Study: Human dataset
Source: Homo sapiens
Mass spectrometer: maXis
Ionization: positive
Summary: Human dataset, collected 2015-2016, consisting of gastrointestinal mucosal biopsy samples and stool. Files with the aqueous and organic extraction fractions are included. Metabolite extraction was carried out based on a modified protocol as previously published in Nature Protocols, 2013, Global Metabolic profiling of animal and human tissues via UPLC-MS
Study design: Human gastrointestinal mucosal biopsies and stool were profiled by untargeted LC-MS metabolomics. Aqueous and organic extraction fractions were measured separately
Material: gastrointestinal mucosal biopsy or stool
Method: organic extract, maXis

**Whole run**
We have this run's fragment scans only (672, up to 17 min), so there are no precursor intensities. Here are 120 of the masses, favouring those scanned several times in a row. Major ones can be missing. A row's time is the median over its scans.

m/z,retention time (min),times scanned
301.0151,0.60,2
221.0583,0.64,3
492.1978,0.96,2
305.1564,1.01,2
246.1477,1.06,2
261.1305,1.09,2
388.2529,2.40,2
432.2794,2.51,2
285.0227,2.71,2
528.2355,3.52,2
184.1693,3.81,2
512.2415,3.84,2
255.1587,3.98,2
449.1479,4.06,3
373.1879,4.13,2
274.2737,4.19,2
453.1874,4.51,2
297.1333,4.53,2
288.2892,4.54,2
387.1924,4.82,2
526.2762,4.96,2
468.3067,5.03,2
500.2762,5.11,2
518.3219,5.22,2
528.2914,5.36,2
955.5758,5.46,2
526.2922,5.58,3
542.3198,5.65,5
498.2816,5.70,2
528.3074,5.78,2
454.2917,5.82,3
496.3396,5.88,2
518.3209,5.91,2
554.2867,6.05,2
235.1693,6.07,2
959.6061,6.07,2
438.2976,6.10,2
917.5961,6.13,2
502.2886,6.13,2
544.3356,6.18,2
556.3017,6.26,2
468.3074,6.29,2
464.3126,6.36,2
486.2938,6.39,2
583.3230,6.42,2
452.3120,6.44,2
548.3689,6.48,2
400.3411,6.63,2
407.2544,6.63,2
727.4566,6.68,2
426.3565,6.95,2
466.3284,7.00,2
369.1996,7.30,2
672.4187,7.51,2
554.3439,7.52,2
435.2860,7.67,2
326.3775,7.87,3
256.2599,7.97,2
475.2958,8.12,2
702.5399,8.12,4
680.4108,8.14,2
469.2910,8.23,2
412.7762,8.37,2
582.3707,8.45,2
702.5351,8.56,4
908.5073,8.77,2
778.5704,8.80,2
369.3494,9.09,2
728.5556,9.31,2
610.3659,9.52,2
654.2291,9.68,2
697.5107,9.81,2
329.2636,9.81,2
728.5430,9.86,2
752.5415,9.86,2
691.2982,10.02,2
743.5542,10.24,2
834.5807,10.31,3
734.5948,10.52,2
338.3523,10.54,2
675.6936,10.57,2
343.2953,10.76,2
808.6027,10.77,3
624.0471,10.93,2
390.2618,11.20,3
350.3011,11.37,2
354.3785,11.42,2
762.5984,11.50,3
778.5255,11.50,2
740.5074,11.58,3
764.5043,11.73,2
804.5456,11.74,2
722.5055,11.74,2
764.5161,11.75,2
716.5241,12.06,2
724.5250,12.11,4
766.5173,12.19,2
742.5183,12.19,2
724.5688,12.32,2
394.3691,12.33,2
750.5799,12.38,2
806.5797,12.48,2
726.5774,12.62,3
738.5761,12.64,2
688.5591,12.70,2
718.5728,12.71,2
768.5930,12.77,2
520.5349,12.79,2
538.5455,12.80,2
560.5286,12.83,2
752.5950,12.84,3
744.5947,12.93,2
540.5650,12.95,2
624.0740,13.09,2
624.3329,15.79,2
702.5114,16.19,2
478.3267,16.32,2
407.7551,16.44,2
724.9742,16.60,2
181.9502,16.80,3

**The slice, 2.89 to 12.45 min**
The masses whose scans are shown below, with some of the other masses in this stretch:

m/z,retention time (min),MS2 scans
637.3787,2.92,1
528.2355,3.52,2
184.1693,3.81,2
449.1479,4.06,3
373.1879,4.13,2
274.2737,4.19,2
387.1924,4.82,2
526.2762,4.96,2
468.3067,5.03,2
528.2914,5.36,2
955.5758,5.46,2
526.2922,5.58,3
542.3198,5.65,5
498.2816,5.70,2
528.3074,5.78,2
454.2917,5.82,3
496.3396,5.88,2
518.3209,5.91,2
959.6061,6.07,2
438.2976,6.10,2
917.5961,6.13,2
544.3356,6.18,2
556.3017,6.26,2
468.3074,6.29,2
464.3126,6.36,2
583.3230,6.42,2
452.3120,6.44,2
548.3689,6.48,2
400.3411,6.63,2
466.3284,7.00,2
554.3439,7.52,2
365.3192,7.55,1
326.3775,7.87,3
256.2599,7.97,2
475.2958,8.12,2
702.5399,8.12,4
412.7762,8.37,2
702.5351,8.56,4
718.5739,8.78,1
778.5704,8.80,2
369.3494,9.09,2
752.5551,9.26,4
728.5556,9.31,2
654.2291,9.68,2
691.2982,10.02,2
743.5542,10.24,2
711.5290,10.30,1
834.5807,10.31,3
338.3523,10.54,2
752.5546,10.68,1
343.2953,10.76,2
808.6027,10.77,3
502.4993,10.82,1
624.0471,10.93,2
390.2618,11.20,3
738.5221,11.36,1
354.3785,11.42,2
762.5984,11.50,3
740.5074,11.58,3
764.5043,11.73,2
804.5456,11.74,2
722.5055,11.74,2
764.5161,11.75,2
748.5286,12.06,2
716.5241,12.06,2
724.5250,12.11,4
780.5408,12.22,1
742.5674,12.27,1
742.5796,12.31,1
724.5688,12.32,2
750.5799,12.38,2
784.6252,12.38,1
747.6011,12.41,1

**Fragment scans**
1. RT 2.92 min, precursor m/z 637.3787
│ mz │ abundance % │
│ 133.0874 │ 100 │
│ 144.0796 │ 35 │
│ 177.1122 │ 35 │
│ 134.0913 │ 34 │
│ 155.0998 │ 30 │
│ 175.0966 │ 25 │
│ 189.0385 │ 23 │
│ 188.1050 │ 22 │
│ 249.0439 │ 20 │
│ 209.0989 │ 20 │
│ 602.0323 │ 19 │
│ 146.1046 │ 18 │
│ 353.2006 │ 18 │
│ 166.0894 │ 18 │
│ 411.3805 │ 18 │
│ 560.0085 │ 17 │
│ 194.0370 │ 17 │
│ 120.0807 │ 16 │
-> Fragments with one fitting formula: 120.0807 C8H10N+.

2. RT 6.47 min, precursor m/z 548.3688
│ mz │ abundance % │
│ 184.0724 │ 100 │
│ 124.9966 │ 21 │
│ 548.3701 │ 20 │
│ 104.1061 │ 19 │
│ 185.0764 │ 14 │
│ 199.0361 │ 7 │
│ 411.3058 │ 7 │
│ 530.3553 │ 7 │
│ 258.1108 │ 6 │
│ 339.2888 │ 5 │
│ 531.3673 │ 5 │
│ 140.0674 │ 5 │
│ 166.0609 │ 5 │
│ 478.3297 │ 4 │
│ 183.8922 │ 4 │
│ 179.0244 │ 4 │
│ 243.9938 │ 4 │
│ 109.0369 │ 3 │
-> lysophosphatidylcholine; LPC 20:2; C28H54NO7P; [M+H]+. The chain is known only by its carbons and double bonds.
Annotated peaks: 104.1061: C5H14NO+; 166.0609: C5H13NO3P+; 199.0361: C5H12O6P+; 339.2888: C21H39O3+; 478.3297: C24H49NO6P+ (loss of C4H6O); 530.3553: C28H53NO6P+ (loss of H2O); 548.3701: C28H55NO7P+ precursor

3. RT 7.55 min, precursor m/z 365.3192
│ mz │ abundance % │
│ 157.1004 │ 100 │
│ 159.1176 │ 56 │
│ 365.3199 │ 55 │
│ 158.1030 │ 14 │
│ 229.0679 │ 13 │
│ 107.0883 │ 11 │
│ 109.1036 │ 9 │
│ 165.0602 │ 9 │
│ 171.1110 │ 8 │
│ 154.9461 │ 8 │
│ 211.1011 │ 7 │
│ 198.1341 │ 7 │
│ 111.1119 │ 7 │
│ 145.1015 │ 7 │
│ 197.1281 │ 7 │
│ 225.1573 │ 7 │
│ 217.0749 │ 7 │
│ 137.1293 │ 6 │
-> Fragments with one fitting formula: 159.1176 C12H15+, 157.1004 C12H13+, 145.1015 C11H13+. Candidate ion formulas, none certain: C27H41+, score 0.24.

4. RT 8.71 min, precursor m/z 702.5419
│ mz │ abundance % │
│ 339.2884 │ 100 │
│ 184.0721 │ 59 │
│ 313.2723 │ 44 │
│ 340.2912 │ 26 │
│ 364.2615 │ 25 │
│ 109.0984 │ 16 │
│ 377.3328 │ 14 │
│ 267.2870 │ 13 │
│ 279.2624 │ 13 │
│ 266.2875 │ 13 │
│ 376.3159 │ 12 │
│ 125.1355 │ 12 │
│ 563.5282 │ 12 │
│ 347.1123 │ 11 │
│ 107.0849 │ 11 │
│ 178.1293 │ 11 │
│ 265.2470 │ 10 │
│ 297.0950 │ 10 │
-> Composition C39H77NO7P+; not identified further. Likely class: Glycerophospholipids.
Annotated peaks: 107.0849: C8H11+; 313.2723: C19H37O3+; 339.2884: C21H39O3+

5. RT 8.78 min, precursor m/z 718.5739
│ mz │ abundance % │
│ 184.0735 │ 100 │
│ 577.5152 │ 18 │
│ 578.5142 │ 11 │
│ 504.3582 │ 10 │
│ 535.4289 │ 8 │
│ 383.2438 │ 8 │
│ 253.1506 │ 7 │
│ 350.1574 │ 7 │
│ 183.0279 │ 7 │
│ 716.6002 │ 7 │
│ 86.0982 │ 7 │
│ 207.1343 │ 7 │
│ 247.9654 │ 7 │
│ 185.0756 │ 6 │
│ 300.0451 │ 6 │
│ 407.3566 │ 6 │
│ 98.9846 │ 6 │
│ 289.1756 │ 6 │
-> ether phosphatidylcholine; PC O-32:1; C40H80NO7P; [M+H]+.
Annotated peaks: 98.9846: H4O4P+; 577.5152: C37H69O4+; 578.5142: C36H68NO4+

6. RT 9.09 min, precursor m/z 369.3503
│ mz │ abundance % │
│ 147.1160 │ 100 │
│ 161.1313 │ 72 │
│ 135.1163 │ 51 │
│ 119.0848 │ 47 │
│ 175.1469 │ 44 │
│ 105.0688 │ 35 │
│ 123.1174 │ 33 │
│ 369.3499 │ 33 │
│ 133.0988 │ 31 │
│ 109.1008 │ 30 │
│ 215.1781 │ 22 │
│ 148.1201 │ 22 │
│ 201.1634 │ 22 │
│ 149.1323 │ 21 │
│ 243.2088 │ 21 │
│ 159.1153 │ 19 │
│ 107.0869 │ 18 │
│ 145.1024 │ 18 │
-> Composition C27H45+; not identified further.
Annotated peaks: 105.0688: C8H9+; 109.1008: C8H13+; 119.0848: C9H11+; 123.1174: C9H15+; 135.1163: C10H15+; 147.1160: C11H15+; 149.1323: C11H17+; 159.1153: C12H15+; 161.1313: C12H17+; 175.1469: C13H19+; 201.1634: C15H21+; 215.1781: C16H23+; 243.2088: C18H27+; 369.3499: C27H45+ precursor

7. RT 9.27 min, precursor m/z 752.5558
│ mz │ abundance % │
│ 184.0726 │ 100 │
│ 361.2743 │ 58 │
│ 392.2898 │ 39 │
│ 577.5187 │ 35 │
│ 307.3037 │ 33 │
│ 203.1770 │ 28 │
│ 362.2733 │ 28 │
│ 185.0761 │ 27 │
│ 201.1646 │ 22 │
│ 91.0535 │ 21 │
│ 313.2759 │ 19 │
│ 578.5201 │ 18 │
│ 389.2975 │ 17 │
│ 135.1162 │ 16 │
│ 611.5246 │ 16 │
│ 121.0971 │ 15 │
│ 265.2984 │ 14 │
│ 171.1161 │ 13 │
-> Ion formula probably C43H79NO7P+. Likely class: Glycerophospholipids.
Annotated peaks: 91.0535: C7H7+; 135.1162: C10H15+; 171.1161: C13H15+; 201.1646: C15H21+; 361.2743: C23H37O3+; 392.2898: C20H43NO4P+; 577.5187: C37H69O4+

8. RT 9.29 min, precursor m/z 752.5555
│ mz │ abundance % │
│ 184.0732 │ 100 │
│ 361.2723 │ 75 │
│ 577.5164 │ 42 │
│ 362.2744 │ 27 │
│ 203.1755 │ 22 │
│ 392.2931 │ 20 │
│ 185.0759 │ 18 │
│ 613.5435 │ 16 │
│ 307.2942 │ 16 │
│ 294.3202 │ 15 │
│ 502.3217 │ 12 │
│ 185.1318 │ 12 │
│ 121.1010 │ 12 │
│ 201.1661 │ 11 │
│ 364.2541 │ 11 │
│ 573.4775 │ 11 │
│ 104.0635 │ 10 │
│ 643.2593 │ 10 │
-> Composition C43H79NO7P+; not identified further.
Annotated peaks: 121.1010: C9H13+; 185.1318: C14H17+; 361.2723: C23H37O3+; 577.5164: C37H69O4+

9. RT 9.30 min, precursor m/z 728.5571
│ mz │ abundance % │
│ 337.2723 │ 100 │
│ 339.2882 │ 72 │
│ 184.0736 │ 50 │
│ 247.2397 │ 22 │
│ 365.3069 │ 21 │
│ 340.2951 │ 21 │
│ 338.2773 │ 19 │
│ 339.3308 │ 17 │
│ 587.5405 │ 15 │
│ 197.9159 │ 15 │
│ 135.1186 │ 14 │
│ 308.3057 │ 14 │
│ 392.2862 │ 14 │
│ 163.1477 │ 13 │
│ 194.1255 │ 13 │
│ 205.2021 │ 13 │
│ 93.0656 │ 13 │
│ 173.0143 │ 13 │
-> Composition C41H79NO7P+; not identified further.
Annotated peaks: 163.1477: C12H19+; 247.2397: C18H31+; 337.2723: C21H37O3+; 339.2882: C21H39O3+; 587.5405: C39H71O3+

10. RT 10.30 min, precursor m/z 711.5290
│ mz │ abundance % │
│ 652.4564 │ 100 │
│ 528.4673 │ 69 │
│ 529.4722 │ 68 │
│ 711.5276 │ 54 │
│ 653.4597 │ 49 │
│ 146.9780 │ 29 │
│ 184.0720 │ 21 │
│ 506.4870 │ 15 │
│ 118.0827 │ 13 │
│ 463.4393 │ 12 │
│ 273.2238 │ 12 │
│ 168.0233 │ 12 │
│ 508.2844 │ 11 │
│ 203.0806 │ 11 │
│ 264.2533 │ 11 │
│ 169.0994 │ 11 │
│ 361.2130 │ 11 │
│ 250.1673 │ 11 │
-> Ion formula probably C41H76O7P+. Another ion of the same compound would help confirm this.

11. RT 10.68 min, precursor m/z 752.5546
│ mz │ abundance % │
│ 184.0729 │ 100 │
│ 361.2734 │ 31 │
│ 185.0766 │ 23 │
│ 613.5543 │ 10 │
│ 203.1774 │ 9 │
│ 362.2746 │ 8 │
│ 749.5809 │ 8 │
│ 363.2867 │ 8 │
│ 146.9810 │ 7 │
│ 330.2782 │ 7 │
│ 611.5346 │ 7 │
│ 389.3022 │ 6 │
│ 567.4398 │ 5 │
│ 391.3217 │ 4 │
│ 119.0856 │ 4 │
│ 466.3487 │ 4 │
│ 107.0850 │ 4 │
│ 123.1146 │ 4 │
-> Composition C43H79NO7P+; not identified further.
Annotated peaks: 107.0850: C8H11+; 119.0856: C9H11+; 203.1774: C15H23+; 330.2782: C22H36NO+; 361.2734: C23H37O3+; 363.2867: C23H39O3+; 389.3022: C25H41O3+; 391.3217: C25H43O3+; 611.5346: C41H71O3+; 613.5543: C41H73O3+

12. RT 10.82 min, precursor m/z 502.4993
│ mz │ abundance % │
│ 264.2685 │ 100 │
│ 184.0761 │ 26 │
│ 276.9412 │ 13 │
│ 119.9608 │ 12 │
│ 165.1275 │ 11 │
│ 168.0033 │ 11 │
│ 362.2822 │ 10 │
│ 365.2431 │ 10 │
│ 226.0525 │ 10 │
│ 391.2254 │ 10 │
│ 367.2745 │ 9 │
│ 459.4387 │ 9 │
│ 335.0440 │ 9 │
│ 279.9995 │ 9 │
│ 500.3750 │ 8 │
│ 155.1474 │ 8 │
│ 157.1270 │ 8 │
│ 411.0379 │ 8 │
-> Candidate ion formulas, none certain: C34H64NO+, score 0.20.

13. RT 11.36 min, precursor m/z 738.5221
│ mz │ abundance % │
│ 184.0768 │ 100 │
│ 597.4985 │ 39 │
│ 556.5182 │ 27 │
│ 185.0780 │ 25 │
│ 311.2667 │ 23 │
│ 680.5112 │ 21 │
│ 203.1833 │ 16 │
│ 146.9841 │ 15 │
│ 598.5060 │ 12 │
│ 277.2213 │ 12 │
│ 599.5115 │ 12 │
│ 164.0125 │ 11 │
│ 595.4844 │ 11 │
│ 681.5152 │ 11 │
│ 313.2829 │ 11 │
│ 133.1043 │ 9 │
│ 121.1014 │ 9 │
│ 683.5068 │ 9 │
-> Fragments with one fitting formula: 121.1014 C9H13+.

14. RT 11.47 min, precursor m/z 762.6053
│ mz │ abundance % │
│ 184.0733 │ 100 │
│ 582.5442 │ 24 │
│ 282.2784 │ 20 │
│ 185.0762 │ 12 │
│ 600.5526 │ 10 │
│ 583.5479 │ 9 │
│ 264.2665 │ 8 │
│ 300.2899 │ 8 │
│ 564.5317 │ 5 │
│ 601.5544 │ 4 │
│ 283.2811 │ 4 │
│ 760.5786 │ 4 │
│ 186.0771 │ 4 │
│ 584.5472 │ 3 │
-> [M+H]+ of C42H83NO10. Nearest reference: HexCer 36:0;O4; the fit is partial.
Annotated peaks: 282.2784: C18H36NO+; 300.2899: C18H38NO2+; 582.5442: C36H72NO4+; 600.5526: C36H74NO5+

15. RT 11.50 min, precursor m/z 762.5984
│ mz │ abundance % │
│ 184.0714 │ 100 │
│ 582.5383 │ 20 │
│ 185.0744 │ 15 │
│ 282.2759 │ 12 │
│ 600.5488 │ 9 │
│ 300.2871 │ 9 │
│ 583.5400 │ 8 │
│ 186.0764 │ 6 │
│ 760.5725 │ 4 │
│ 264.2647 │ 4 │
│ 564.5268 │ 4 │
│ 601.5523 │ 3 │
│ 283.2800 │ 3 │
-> Lipid: PC 34:0 (C42H84NO8P, [M+H]+).
Annotated peaks: 282.2759: C18H36NO+; 300.2871: C18H38NO2+; 600.5488: C36H75NO3P+

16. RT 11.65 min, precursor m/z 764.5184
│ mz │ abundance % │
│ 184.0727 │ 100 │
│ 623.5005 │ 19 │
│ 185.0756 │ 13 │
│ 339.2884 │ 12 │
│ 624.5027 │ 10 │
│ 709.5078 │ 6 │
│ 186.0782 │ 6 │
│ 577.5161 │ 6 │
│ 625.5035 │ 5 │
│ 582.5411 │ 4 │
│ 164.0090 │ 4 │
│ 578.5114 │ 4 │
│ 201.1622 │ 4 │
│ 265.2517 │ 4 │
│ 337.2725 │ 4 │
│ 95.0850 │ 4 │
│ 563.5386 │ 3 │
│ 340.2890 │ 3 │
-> Composition C43H75NO8P+; not identified further. Likely class: Glycerophospholipids.
Annotated peaks: 339.2884: C21H39O3+; 577.5161: C37H69O4+; 623.5005: C41H67O4+

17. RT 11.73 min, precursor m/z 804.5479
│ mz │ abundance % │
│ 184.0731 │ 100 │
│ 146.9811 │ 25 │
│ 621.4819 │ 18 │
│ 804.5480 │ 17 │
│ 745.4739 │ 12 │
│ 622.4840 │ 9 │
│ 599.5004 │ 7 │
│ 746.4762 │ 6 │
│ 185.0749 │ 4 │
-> Composition C44H80NNaO8P+; not identified further. Likely class: Glycerophospholipids.
Annotated peaks: 146.9811: C2H5NaO4P+; 745.4739: C41H71NaO8P+ (loss of C3H9N); 746.4762: C40H70NNaO8P+ (loss of C4H10); 804.5480: C44H80NNaO8P+ precursor

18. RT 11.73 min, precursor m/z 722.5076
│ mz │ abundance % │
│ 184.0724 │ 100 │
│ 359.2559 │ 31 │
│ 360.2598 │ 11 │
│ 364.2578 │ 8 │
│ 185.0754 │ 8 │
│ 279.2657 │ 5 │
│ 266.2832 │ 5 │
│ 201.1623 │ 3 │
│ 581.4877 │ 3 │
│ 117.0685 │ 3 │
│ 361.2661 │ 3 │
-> Composition C41H73NO7P+; not identified further. Likely class: Glycerophospholipids.
Annotated peaks: 266.2832: C18H36N+; 279.2657: C19H35O+; 359.2559: C23H35O3+; 364.2578: C18H39NO4P+

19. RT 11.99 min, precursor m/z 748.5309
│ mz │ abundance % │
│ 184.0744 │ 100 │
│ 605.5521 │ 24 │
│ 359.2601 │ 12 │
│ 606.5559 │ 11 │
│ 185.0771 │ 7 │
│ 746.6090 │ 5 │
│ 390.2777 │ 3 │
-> Composition C43H75NO7P+; not identified further. Likely class: Glycerophospholipids.

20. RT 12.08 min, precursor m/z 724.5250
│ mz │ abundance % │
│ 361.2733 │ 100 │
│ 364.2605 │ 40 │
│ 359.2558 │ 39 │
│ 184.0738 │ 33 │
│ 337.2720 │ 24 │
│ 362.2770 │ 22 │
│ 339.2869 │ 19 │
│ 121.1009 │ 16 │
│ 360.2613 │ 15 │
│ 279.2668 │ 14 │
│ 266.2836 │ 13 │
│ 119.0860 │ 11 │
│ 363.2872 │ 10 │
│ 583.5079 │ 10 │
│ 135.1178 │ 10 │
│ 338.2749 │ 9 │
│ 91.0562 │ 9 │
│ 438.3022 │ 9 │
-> Composition C41H75NO7P+; not identified further. Likely class: Glycerophospholipids.
Annotated peaks: 119.0860: C9H11+; 121.1009: C9H13+; 135.1178: C10H15+; 266.2836: C18H36N+; 279.2668: C19H35O+; 337.2720: C21H37O3+; 339.2869: C21H39O3+; 359.2558: C23H35O3+; 361.2733: C23H37O3+; 363.2872: C23H39O3+; 583.5079: C39H67O3+

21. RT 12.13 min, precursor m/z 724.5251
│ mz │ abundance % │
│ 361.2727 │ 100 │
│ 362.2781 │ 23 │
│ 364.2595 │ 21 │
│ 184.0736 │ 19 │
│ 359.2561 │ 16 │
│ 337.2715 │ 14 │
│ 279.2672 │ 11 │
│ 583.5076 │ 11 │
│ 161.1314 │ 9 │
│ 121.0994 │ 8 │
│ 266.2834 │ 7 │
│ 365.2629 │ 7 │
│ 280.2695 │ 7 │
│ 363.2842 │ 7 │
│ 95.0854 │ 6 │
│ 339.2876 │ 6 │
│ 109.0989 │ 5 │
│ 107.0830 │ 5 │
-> Composition C41H75NO7P+; not identified further. Likely class: Glycerophospholipids.
Annotated peaks: 95.0854: C7H11+; 121.0994: C9H13+; 161.1314: C12H17+; 266.2834: C18H36N+; 279.2672: C19H35O+; 337.2715: C21H37O3+; 339.2876: C21H39O3+; 359.2561: C23H35O3+; 361.2727: C23H37O3+; 583.5076: C39H67O3+

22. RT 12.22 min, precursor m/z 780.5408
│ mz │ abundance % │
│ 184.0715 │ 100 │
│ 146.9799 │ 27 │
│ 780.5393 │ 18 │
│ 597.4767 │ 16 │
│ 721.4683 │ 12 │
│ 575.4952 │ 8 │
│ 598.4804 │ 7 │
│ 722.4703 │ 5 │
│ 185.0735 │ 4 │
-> Ion formula probably C42H80NNaO8P+. Likely class: Glycerophospholipids.

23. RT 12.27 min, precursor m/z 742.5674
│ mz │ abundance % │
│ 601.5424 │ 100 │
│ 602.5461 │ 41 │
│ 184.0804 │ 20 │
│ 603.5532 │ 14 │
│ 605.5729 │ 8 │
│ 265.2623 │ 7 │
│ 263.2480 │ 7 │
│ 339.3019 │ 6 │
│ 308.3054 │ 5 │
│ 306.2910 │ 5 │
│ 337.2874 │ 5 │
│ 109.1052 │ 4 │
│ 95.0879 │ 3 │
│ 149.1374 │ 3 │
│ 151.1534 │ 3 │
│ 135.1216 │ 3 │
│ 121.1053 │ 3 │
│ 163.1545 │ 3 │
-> Ion formula probably C42H81NO7P+. A better scan would help confirm this.
Annotated peaks: 339.3019: C25H39+

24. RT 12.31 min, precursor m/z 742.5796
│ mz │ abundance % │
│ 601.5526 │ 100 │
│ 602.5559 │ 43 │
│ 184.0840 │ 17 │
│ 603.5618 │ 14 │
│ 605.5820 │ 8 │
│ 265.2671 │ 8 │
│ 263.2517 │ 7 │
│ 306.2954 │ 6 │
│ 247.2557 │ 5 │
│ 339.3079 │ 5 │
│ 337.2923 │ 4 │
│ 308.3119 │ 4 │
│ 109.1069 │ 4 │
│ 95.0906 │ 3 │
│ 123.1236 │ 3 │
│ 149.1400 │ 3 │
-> Ion formula probably C42H81NO7P+.
Annotated peaks: 601.5526: C40H73O3+

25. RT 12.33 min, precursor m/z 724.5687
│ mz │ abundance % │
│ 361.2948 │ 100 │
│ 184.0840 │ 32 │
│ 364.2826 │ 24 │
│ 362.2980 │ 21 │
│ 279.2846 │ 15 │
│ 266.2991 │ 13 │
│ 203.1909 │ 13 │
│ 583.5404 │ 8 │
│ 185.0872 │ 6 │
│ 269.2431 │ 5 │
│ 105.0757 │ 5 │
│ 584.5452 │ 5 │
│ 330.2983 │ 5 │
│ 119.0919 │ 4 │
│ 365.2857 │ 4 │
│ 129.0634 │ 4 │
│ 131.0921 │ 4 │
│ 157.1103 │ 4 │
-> Ion formula probably C42H79NO6P+. Another ion of the same compound would help confirm this.

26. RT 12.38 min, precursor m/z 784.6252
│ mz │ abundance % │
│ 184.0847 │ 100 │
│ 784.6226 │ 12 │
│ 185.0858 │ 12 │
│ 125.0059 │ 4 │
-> Ion formula probably C45H87NO7P+.

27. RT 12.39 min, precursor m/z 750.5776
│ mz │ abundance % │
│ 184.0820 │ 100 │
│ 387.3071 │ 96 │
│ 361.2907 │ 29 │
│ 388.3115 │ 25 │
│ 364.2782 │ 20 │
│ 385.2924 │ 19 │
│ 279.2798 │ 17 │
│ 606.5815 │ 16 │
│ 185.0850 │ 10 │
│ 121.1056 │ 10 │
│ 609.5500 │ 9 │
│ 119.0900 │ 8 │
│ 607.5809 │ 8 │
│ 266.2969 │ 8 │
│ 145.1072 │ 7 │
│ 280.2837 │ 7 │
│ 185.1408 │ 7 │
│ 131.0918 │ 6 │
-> Fragments with one fitting formula: 145.1072 C5H13N4O+.

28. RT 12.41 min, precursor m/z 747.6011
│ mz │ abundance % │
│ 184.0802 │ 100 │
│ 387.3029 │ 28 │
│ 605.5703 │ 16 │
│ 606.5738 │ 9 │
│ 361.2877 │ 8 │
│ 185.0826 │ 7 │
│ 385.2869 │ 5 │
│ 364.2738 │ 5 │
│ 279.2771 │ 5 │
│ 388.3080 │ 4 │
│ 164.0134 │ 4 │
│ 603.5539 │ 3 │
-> Candidate ion formulas, none certain: C41H84N2O7P+, score 0.21.

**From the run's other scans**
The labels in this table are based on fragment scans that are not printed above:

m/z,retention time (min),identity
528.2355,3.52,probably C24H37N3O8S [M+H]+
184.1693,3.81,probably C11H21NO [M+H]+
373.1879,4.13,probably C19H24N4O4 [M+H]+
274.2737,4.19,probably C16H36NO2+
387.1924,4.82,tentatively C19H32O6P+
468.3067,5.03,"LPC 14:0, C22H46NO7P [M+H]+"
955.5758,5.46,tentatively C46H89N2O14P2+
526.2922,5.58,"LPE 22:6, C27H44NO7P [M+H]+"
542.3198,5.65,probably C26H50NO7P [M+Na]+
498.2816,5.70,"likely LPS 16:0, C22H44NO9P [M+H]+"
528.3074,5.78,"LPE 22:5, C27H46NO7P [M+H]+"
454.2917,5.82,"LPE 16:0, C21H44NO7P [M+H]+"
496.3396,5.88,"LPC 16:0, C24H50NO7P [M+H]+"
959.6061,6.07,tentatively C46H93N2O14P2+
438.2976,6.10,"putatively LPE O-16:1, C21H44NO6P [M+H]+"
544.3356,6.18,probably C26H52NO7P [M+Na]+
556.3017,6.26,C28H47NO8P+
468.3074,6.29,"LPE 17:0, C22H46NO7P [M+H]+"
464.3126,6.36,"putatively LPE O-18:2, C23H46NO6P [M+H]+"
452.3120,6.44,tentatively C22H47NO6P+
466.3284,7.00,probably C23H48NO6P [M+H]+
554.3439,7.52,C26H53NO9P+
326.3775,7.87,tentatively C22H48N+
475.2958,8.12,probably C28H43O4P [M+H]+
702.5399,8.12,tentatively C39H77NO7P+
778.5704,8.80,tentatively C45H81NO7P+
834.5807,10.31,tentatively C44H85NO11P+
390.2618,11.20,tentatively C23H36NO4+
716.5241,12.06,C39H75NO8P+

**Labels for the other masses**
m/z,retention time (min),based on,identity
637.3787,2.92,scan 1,unlabelled
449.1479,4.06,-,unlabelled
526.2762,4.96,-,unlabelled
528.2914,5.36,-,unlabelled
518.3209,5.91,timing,probably [M+Na]+ of the molecule that gives 496.3396 (LPC 16:0)
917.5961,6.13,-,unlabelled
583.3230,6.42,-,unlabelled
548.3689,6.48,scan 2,"LPC 20:2, C28H54NO7P [M+H]+"
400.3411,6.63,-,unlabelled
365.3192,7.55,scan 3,unlabelled
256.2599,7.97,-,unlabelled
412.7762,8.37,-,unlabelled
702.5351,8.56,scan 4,C39H77NO7P+
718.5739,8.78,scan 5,"PC O-32:1, C40H80NO7P [M+H]+"
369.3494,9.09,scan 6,C27H45+
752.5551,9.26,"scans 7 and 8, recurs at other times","tentatively C43H79NO7P+ (perhaps background, or a peak's tail)"
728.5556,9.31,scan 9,C41H79NO7P+
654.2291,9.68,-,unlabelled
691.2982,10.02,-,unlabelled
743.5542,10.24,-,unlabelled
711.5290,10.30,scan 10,tentatively C41H76O7P+
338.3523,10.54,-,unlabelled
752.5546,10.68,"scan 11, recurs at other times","C43H79NO7P+ (perhaps background, or a peak's tail)"
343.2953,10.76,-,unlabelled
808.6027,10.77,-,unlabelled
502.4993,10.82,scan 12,unlabelled
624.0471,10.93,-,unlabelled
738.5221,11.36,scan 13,unlabelled
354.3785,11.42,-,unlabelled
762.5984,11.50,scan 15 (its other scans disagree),"PC 34:0, C42H84NO8P [M+H]+"
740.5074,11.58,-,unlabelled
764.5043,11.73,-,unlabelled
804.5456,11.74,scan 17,C44H80NNaO8P+
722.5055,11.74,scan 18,C41H73NO7P+
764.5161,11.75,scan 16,C43H75NO8P+
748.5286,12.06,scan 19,C43H75NO7P+
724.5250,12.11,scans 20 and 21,C41H75NO7P+
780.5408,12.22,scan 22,tentatively C42H80NNaO8P+
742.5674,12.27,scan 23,tentatively C42H81NO7P+
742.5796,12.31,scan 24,tentatively C42H81NO7P+
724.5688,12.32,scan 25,tentatively C42H79NO6P+
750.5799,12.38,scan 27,unlabelled
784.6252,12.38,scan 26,tentatively C45H87NO7P+
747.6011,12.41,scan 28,unlabelled

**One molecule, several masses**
- At 5.88 min, 2 masses probably come from one molecule, LPC 16:0 (C24H50NO7P): 496.3396 [M+H]+ and 518.3209 [M+Na]+.